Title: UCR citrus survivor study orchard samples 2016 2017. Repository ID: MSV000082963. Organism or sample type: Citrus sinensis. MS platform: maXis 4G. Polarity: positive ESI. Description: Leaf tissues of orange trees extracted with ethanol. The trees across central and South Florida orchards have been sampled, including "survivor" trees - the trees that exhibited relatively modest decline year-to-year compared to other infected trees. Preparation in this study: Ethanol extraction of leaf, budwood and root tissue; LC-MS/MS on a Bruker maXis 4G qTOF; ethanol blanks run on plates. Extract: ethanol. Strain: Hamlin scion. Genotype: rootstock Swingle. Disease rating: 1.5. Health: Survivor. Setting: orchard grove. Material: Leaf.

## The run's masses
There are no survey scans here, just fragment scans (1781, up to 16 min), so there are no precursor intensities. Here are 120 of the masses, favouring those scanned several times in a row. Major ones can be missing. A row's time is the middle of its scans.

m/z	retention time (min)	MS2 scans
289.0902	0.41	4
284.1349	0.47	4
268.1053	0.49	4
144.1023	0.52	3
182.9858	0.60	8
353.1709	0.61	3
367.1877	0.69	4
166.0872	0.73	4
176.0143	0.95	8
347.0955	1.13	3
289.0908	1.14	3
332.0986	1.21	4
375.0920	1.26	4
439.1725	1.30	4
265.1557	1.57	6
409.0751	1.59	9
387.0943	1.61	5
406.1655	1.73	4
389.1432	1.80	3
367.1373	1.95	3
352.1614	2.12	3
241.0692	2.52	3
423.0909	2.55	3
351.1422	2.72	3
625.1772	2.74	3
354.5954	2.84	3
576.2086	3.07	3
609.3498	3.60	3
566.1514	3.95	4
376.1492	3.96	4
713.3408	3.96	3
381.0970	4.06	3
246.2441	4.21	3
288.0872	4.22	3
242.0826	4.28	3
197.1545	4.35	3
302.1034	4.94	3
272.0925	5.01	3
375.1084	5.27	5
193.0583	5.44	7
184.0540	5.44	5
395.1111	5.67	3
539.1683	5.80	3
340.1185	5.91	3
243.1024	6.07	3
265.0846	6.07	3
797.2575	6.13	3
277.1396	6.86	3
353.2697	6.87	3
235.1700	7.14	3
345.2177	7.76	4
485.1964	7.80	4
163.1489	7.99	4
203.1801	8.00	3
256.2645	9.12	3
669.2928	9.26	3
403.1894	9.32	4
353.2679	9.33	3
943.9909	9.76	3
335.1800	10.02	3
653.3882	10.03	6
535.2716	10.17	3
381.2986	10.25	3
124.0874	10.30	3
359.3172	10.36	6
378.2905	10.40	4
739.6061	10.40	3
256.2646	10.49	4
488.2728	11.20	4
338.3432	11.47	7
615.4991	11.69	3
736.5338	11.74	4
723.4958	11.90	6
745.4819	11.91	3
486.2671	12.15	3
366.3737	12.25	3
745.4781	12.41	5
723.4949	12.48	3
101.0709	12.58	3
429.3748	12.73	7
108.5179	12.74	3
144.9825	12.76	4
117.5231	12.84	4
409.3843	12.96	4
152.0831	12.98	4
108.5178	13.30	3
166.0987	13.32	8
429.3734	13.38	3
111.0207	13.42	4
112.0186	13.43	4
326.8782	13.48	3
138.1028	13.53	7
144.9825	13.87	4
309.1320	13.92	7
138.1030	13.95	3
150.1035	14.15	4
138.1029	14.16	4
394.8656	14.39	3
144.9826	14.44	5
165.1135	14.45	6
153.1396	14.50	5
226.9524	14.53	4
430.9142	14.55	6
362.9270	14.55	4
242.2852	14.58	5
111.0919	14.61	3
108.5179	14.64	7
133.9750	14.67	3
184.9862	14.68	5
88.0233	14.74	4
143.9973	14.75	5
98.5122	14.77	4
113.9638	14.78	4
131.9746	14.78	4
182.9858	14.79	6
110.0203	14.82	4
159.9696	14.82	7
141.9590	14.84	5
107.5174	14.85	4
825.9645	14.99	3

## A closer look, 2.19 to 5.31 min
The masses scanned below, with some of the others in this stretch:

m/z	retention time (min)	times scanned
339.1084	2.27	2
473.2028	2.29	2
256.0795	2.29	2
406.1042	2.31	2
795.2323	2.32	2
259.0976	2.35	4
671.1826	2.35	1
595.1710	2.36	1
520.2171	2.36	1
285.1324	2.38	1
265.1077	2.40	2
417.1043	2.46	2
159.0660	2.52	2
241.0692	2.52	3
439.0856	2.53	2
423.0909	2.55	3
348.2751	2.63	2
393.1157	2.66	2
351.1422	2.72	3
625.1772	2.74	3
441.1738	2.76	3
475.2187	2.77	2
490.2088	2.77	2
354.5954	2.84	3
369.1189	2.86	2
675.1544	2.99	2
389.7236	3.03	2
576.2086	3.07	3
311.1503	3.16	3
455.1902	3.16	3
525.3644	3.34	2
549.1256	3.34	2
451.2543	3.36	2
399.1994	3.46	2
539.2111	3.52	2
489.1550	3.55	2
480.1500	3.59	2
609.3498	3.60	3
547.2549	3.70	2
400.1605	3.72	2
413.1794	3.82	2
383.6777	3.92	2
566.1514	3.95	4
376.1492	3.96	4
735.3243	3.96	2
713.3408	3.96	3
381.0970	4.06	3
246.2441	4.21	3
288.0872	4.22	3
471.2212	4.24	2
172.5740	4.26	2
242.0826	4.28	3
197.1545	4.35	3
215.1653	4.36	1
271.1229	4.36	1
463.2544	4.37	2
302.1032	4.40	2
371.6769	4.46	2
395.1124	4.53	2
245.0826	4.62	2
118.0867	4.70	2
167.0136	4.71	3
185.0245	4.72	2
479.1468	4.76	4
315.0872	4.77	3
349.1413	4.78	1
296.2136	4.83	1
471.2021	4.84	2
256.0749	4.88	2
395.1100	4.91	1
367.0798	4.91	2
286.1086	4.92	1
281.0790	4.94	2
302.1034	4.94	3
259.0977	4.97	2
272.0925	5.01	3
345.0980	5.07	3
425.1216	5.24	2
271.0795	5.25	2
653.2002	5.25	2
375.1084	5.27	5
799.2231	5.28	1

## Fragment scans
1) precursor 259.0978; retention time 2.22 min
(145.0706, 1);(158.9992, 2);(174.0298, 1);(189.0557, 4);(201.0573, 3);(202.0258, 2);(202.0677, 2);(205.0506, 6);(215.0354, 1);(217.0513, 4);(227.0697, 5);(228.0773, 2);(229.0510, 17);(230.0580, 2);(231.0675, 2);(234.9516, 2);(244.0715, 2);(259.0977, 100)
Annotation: Ion C15H15O4+, likely [M+H]+ of C15H14O4; structure open. (p = 0.76).
Fragment ions: 189.0557: C11H9O3+ (C4H6O lost); 205.0506: C11H9O4+ (C4H6 lost); 215.0354: C12H7O4+ (C3H8 lost); 227.0697: C14H11O3+ (CH4O lost); 229.0510: C13H9O4+ (C2H6 lost); 259.0977: precursor
Possible structures for C15H14O4 [M+H]+ (probability): Xanthoxyletin, COc1c2c(cc3oc(=O)ccc13)OC(C)(C)C=C2 0.07; 5-Methoxyseselin, COc1cc2c(c3oc(=O)ccc13)C=CC(C)(C)O2 0.05; Alloxanthoxyletin, COc1cc2oc(=O)ccc2c2c1C=CC(C)(C)O2 0.04; none of these 0.84

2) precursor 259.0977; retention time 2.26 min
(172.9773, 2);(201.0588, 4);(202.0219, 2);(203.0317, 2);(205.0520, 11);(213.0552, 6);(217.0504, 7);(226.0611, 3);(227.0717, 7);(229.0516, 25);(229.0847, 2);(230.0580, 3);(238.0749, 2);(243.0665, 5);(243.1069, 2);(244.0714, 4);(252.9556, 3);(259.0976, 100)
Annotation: The ion is C15H15O4+. This scan alone may not settle the call.

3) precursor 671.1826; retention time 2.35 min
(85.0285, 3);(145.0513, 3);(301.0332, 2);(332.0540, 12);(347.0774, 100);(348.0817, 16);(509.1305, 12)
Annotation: Ion C29H35O18+, likely [M+H]+ of C29H34O18; structure open. (p = 0.98).
Fragment ions: 347.0774: C17H15O8+; 509.1305: C23H25O13+
Possible structures for C29H34O18 [M+H]+ (probability): COc1cc(-c2oc3cc(O)c(OC)c(O)c3c(=O)c2OC2OC(COC3OC(CO)C(O)C(O)C3O)C(O)C(O)C2O)ccc1O 0.08; Limocitrin 3-O-sophoroside, COc1cc(-c2oc3c(OC)c(O)cc(O)c3c(=O)c2OC2OC(CO)C(O)C(O)C2OC2OC(CO)C(O)C(O)C2O)ccc1O 0.03; COc1cc(-c2oc3c(OC)c(O)cc(O)c3c(=O)c2OC2OC(COC3OC(CO)C(O)C(O)C3O)C(O)C(O)C2O)ccc1O (in silico) 0.03; none of these 0.86

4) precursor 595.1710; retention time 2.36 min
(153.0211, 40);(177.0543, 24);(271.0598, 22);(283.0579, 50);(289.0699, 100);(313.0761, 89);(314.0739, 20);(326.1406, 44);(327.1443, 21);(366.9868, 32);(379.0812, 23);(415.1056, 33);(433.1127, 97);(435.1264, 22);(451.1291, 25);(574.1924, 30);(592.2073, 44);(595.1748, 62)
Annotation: Precursor loses C6H12O6 to 415.1056. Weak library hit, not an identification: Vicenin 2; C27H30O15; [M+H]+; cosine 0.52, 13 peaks.

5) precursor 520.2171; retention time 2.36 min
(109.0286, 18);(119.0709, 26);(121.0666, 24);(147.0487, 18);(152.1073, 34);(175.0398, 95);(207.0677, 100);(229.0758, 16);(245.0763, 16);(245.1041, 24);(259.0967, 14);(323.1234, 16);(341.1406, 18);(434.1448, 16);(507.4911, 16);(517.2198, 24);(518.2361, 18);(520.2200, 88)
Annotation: Ion C26H34NO10+, likely [M+H]+ of C26H33NO10; structure open. This scan alone may not settle the call. (p = 0.92).
Fragment ions: 109.0286: C6H5O2+; 119.0709: C5H11O3+; 152.1073: C9H14NO+; 175.0398: C10H7O3+; 259.0967: C15H15O4+; 434.1448: C21H24NO9+ (C5H10O lost); 520.2200: precursor
Possible structures for C26H33NO10 [M+H]+ (probability): CNCCc1ccc(OC2OC(COC(=O)C=Cc3cc(OC)c(O)c(OC)c3)C(O)C(O)C2O)cc1 (in silico) 0.19; none of these 0.81

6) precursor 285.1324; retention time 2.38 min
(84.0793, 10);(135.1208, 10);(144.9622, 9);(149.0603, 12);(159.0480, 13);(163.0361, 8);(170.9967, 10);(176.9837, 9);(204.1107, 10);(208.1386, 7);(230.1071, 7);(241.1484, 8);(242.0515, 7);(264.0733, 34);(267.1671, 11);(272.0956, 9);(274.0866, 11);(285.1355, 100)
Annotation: Small ions: 84.0793 C5H10N+. Possible markers: 84.0793 (lysine or pipecolate immonium).

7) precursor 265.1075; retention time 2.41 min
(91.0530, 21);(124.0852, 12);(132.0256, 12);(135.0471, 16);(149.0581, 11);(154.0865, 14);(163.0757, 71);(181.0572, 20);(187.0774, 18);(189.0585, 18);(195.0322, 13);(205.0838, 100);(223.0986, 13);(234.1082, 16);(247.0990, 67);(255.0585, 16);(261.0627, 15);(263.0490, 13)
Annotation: Best ion formula, uncertain: C14H17O5+. Much of the strong signal is not assigned to this ion.

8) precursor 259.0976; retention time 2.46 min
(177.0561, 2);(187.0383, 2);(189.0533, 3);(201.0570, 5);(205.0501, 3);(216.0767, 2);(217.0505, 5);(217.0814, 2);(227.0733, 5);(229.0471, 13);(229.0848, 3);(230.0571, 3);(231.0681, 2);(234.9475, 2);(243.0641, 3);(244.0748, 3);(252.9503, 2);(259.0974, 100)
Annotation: Ion C15H15O4+, likely [M+H]+ of C15H14O4; structure open. (p = 0.86).
Fragment ions: 187.0383: C11H7O3+ (C4H8O lost); 189.0533: C11H9O3+ (C4H6O lost); 205.0501: C11H9O4+ (C4H6 lost); 217.0505: C12H9O4+ (C3H6 lost); 229.0471: C13H9O4+ (C2H6 lost); 229.0848: C14H13O3+ (CH2O lost); 243.0641: C14H11O4+ (CH4 lost); 259.0974: precursor
Possible structures for C15H14O4 [M+H]+ (probability): Xanthoxyletin, COc1c2c(cc3oc(=O)ccc13)OC(C)(C)C=C2 0.24; 5-Methoxyseselin, COc1cc2c(c3oc(=O)ccc13)C=CC(C)(C)O2 0.07; none of these 0.69

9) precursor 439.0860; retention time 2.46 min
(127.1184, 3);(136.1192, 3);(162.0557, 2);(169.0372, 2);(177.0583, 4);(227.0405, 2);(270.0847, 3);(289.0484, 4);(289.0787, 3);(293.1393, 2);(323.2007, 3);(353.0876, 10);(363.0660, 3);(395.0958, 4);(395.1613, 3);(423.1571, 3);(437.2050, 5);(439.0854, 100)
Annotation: The ion is C17H20NaO12+. This scan alone may not settle the call.

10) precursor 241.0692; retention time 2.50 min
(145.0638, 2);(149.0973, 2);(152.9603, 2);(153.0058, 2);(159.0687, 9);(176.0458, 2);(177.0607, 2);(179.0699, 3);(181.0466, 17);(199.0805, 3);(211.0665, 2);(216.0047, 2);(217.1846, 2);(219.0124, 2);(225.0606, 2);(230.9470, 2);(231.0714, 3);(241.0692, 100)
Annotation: The ion is C9H14NaO6+. This scan alone may not settle the call.

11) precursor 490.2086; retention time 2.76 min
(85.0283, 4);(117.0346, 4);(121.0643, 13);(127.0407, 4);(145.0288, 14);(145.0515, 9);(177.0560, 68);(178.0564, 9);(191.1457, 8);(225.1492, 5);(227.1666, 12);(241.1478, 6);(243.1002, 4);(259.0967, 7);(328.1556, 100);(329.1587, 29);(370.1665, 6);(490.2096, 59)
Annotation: Ion C25H32NO9+, likely [M+H]+ of C25H31NO9; structure open. (p = 0.95).
Fragment ions: 121.0643: C8H9O+; 145.0288: C9H5O2+; 177.0560: C10H9O3+; 225.1492: C13H21O3+; 259.0967: C15H15O4+; 328.1556: C19H22NO4+; 370.1665: C21H24NO5+; 490.2096: precursor

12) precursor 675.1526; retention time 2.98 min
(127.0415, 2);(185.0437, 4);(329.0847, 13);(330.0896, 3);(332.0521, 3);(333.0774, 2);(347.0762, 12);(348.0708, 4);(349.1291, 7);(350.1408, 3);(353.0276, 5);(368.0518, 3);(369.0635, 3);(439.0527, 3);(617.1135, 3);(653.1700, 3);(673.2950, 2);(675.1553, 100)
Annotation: Ion C29H32NaO17+, likely [M+Na]+ of C29H32O17; structure open. (p = 0.96).
Fragment ions: 185.0437: C8H9O5+; 349.1291: C18H21O7+; 439.0527: C18H15O13+; 675.1553: precursor
Possible structures for C29H32O17 [M+Na]+ (probability): COc1cc(-c2oc3c(OC)c(O)cc(O)c3c(=O)c2OC2OC(COC(=O)CC(C)(O)CC(=O)O)C(O)C(O)C2O)ccc1O 0.42; COc1cc(-c2oc3cc(O)c(OC)c(O)c3c(=O)c2OC2OC(COC(=O)CC(C)(O)CC(=O)O)C(O)C(O)C2O)ccc1O (in silico) 0.03; none of these 0.55

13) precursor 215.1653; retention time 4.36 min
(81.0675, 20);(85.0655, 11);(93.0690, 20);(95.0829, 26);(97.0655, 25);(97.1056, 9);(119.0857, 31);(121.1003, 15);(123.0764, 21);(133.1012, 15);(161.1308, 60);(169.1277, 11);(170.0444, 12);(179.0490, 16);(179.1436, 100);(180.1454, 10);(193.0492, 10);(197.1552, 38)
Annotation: The ion is C12H23O3+. (p = 0.92).
Fragment ions: 85.0655: C5H9O+; 93.0690: C7H9+; 97.0655: C6H9O+; 119.0857: C9H11+; 121.1003: C9H13+; 133.1012: C10H13+; 161.1308: C12H17+ (3 H2O lost); 179.1436: C12H19O+ (2 H2O lost)

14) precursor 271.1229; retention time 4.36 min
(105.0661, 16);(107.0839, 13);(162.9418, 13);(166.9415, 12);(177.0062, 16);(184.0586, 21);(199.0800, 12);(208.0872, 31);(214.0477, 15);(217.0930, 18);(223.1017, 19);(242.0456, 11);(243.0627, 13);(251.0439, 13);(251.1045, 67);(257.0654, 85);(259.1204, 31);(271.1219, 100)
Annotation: No annotation.

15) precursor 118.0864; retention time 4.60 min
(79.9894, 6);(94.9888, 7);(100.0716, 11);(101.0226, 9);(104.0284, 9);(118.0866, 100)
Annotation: The ion is C5H12NO2+.

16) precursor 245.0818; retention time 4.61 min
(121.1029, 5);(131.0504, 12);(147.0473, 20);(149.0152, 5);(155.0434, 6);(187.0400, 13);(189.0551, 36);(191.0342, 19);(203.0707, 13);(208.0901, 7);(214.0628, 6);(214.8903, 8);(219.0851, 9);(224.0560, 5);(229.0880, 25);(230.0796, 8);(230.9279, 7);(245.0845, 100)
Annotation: Precursor loses C2H2O to 203.0707.

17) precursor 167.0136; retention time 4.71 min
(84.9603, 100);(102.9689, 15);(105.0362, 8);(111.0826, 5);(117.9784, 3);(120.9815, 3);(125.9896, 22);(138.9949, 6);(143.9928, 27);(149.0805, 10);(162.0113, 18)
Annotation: Reads as manganese adduct ion (MnC6H10NO+). (p = 0.63)

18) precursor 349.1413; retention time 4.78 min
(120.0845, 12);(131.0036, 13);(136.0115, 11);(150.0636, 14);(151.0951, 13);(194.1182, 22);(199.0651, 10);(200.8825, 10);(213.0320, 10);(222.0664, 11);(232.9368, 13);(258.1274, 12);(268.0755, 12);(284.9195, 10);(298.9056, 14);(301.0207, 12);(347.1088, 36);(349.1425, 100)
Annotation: Best ion formula, uncertain: C20H22NaO4+. This ion alone may not settle the call.

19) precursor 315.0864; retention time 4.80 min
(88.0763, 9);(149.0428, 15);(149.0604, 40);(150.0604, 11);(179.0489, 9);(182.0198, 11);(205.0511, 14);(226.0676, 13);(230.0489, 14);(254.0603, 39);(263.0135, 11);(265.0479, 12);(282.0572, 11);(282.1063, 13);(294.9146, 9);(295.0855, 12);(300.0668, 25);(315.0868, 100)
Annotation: The ion is C17H15O6+.

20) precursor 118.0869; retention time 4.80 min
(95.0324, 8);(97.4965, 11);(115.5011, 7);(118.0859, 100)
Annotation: Best ion formula, uncertain: C5H12NO2+. This scan alone may not settle the call.

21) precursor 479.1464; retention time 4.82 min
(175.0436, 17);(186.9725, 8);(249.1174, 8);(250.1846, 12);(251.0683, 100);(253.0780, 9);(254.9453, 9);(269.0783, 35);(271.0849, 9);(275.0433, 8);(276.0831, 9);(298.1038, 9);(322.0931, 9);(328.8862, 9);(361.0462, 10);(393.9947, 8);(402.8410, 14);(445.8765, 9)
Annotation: The ion is C28H24NaO6+. This scan alone may not settle the call. (p = 0.96)

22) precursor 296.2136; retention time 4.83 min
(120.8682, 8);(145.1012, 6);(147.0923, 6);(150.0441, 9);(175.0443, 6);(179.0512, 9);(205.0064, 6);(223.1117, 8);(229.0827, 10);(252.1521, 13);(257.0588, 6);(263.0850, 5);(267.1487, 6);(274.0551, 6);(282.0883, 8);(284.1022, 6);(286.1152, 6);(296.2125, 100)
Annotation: Best ion formula, uncertain: C19H26N3+. This scan alone may not settle the call.

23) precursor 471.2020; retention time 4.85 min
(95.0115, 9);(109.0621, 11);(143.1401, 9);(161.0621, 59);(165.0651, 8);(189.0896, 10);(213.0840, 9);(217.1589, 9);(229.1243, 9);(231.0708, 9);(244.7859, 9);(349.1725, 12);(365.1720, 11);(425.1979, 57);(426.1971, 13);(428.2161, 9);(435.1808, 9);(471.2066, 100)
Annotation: Precursor loses 2 H2O to 435.1808, CH2O2 to 425.1979.

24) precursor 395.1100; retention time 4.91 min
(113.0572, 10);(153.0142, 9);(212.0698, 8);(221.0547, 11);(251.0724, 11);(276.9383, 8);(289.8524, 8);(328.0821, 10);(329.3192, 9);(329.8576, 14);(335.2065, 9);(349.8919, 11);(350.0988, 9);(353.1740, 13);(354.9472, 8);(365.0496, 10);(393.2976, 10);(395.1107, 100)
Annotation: The ion is C20H20NaO7+. This scan alone may not settle the call.

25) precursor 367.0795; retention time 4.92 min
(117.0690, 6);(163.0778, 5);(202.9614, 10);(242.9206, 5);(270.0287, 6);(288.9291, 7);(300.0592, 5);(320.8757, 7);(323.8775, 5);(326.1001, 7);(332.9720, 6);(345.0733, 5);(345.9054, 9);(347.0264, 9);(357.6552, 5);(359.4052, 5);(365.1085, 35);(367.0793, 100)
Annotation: Best ion formula, uncertain: C18H16NaO7+. This scan alone may not settle the call.

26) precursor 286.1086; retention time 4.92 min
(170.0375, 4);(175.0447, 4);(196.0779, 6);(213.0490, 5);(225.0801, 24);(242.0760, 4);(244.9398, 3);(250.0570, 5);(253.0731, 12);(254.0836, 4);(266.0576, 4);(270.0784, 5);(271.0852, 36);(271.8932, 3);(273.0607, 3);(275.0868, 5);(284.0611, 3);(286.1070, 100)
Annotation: Ion C16H16NO4+, likely [M+H]+ of C16H15NO4; structure open. (p = 0.86).
Possible structures for C16H15NO4 [M+H]+ (probability): Arborinine, COc1cc2c(c(O)c1OC)c(=O)c1ccccc1n2C 0.21; 2-hydroxy-1,3-dimethoxy-10-methylacridin-9-one, COc1cc2c(c(OC)c1O)c(=O)c1ccccc1n2C 0.05; 4-hydroxy-2,3-dimethoxy-10-methylacridin-9-one, COc1cc2c(=O)c3ccccc3n(C)c2c(O)c1OC 0.03; none of these 0.71

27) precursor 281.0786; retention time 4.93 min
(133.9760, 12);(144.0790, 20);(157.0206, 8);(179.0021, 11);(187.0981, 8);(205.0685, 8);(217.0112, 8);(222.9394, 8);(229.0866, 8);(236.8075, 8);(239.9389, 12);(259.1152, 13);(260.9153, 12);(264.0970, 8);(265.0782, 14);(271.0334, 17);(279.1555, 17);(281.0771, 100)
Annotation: The ion is C15H14NaO4+. This ion alone may not settle the call.

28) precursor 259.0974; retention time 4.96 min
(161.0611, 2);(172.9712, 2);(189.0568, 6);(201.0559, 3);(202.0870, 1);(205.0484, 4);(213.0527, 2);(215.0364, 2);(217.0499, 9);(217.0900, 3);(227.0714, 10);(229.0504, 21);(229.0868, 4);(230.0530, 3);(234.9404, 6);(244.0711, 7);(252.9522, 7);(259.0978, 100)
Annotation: Ion C15H15O4+, likely [M+H]+ of C15H14O4; structure open. (p = 0.84).
Fragment ions: 201.0559: C12H9O3+ (C3H6O lost); 205.0484: C11H9O4+ (C4H6 lost); 213.0527: C13H9O3+ (C2H6O lost); 217.0499: C12H9O4+ (C3H6 lost); 227.0714: C14H11O3+ (CH4O lost); 229.0504: C13H9O4+ (C2H6 lost); 229.0868: C14H13O3+ (CH2O lost); 259.0978: precursor
Possible structures for C15H14O4 [M+H]+ (probability): Xanthoxyletin, COc1c2c(cc3oc(=O)ccc13)OC(C)(C)C=C2 0.24; 5-Methoxyseselin, COc1cc2c(c3oc(=O)ccc13)C=CC(C)(C)O2 0.07; none of these 0.69

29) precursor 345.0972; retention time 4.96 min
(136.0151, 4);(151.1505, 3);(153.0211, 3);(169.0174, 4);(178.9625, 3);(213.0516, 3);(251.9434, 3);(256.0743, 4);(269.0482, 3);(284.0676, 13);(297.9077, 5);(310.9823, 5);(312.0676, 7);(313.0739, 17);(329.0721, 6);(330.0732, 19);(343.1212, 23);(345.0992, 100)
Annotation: Ion C18H17O7+, likely [M+H]+ of C18H16O7; structure open.

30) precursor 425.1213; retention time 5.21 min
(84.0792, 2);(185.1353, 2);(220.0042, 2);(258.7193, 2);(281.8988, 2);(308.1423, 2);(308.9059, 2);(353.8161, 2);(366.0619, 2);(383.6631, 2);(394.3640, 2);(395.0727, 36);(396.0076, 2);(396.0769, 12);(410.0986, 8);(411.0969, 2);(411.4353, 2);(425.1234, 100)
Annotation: Ion C21H22NaO8+, likely [M+Na]+ of C21H22O8; structure open. (p = 0.90).
Fragment ions: 395.0727: C19H16NaO8+ (C2H6 lost); 425.1234: precursor

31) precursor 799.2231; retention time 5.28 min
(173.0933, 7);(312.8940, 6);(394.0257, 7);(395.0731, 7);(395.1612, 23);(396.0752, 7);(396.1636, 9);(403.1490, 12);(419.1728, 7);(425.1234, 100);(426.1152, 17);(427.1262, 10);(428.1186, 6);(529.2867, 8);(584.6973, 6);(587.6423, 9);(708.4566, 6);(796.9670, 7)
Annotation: [2M+Na]+ of C20H20O8: Artemetin, COc1ccc(-c2oc3cc(OC)c(OC)c(O)c3c(=O)c2OC)cc1OC, or an isomer much like it. (p = 0.90). Class: Flavonoids. This ion alone may not settle the call.
Fragment ions: 173.0933: C10H14NaO+

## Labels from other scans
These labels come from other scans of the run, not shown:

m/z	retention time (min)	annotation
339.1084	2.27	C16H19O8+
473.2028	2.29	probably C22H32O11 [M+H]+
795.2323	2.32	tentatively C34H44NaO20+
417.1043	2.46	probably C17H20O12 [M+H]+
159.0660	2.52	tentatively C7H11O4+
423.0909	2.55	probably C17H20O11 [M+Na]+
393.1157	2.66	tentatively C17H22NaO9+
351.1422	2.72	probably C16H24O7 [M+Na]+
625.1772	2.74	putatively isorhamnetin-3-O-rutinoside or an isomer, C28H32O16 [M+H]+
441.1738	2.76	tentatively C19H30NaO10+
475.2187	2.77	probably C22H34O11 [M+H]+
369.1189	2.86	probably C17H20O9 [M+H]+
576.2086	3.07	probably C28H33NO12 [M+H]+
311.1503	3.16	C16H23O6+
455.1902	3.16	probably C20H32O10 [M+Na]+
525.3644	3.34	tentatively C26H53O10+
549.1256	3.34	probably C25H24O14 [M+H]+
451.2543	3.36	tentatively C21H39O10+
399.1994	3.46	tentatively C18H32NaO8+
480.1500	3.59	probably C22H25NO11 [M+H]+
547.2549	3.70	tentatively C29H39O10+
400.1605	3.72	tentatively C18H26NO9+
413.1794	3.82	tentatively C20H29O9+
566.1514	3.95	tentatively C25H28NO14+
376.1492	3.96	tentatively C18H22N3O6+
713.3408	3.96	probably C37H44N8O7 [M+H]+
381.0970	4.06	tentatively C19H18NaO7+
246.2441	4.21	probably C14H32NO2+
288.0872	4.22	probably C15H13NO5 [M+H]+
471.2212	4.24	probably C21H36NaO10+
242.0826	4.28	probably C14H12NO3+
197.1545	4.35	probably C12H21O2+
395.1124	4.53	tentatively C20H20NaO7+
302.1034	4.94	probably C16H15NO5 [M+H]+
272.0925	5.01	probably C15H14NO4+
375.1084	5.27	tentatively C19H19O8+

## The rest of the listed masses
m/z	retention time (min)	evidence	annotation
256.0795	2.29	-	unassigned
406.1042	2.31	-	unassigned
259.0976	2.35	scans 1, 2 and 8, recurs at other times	probably C15H14O4 [M+H]+ (perhaps background, or a peak's tail)
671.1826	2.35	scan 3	probably C29H34O18 [M+H]+
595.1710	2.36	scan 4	unassigned
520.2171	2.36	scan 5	probably C26H33NO10 [M+H]+
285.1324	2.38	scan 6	unassigned
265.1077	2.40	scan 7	tentatively C14H17O5+ (the spectrum may be mixed)
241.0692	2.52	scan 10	probably C9H14NaO6+
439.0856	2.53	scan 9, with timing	probably [M+Na]+ of the molecule that gives 417.1043 (C17H20O12)
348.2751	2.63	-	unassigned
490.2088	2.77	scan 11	probably C25H31NO9 [M+H]+
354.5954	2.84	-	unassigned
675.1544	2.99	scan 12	probably C29H32O17 [M+Na]+
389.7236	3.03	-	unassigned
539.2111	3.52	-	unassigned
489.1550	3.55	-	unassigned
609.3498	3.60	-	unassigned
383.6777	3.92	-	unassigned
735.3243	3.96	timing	probably [M+Na]+ of the molecule that gives 713.3408 (C37H44N8O7)
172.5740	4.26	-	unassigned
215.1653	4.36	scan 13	C12H23O3+
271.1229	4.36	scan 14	unassigned
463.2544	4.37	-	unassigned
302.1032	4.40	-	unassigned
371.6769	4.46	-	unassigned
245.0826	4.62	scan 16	unassigned
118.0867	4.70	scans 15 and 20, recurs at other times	probably C5H12NO2+ (perhaps background, or a peak's tail)
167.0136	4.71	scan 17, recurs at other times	probably a manganese adduct ion (perhaps background, or a peak's tail)
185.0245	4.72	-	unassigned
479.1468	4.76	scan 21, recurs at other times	probably C28H24NaO6+ (perhaps background, or a peak's tail)
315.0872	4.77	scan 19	probably C17H15O6+
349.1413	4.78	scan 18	tentatively C20H22NaO4+
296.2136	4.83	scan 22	tentatively C19H26N3+
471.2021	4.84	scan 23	unassigned
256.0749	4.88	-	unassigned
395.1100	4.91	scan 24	probably C20H20NaO7+
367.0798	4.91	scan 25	tentatively C18H16NaO7+
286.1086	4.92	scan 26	probably C16H15NO4 [M+H]+
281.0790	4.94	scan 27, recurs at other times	probably C15H14NaO4+ (perhaps background, or a peak's tail)
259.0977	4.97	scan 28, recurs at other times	probably C15H14O4 [M+H]+ (perhaps background, or a peak's tail)
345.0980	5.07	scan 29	probably C18H16O7 [M+H]+
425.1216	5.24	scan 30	probably C21H22O8 [M+Na]+
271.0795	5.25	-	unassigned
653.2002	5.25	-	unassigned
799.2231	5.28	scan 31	likely Artemetin or an isomer, C20H20O8 [2M+Na]+

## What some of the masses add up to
- At 2.46 min, 2 masses probably come from one molecule, C17H20O12: 417.1043 [M+H]+ and 439.0856 [M+Na]+.
- At 3.96 min, 2 masses probably come from one molecule, C37H44N8O7: 713.3408 [M+H]+ and 735.3243 [M+Na]+.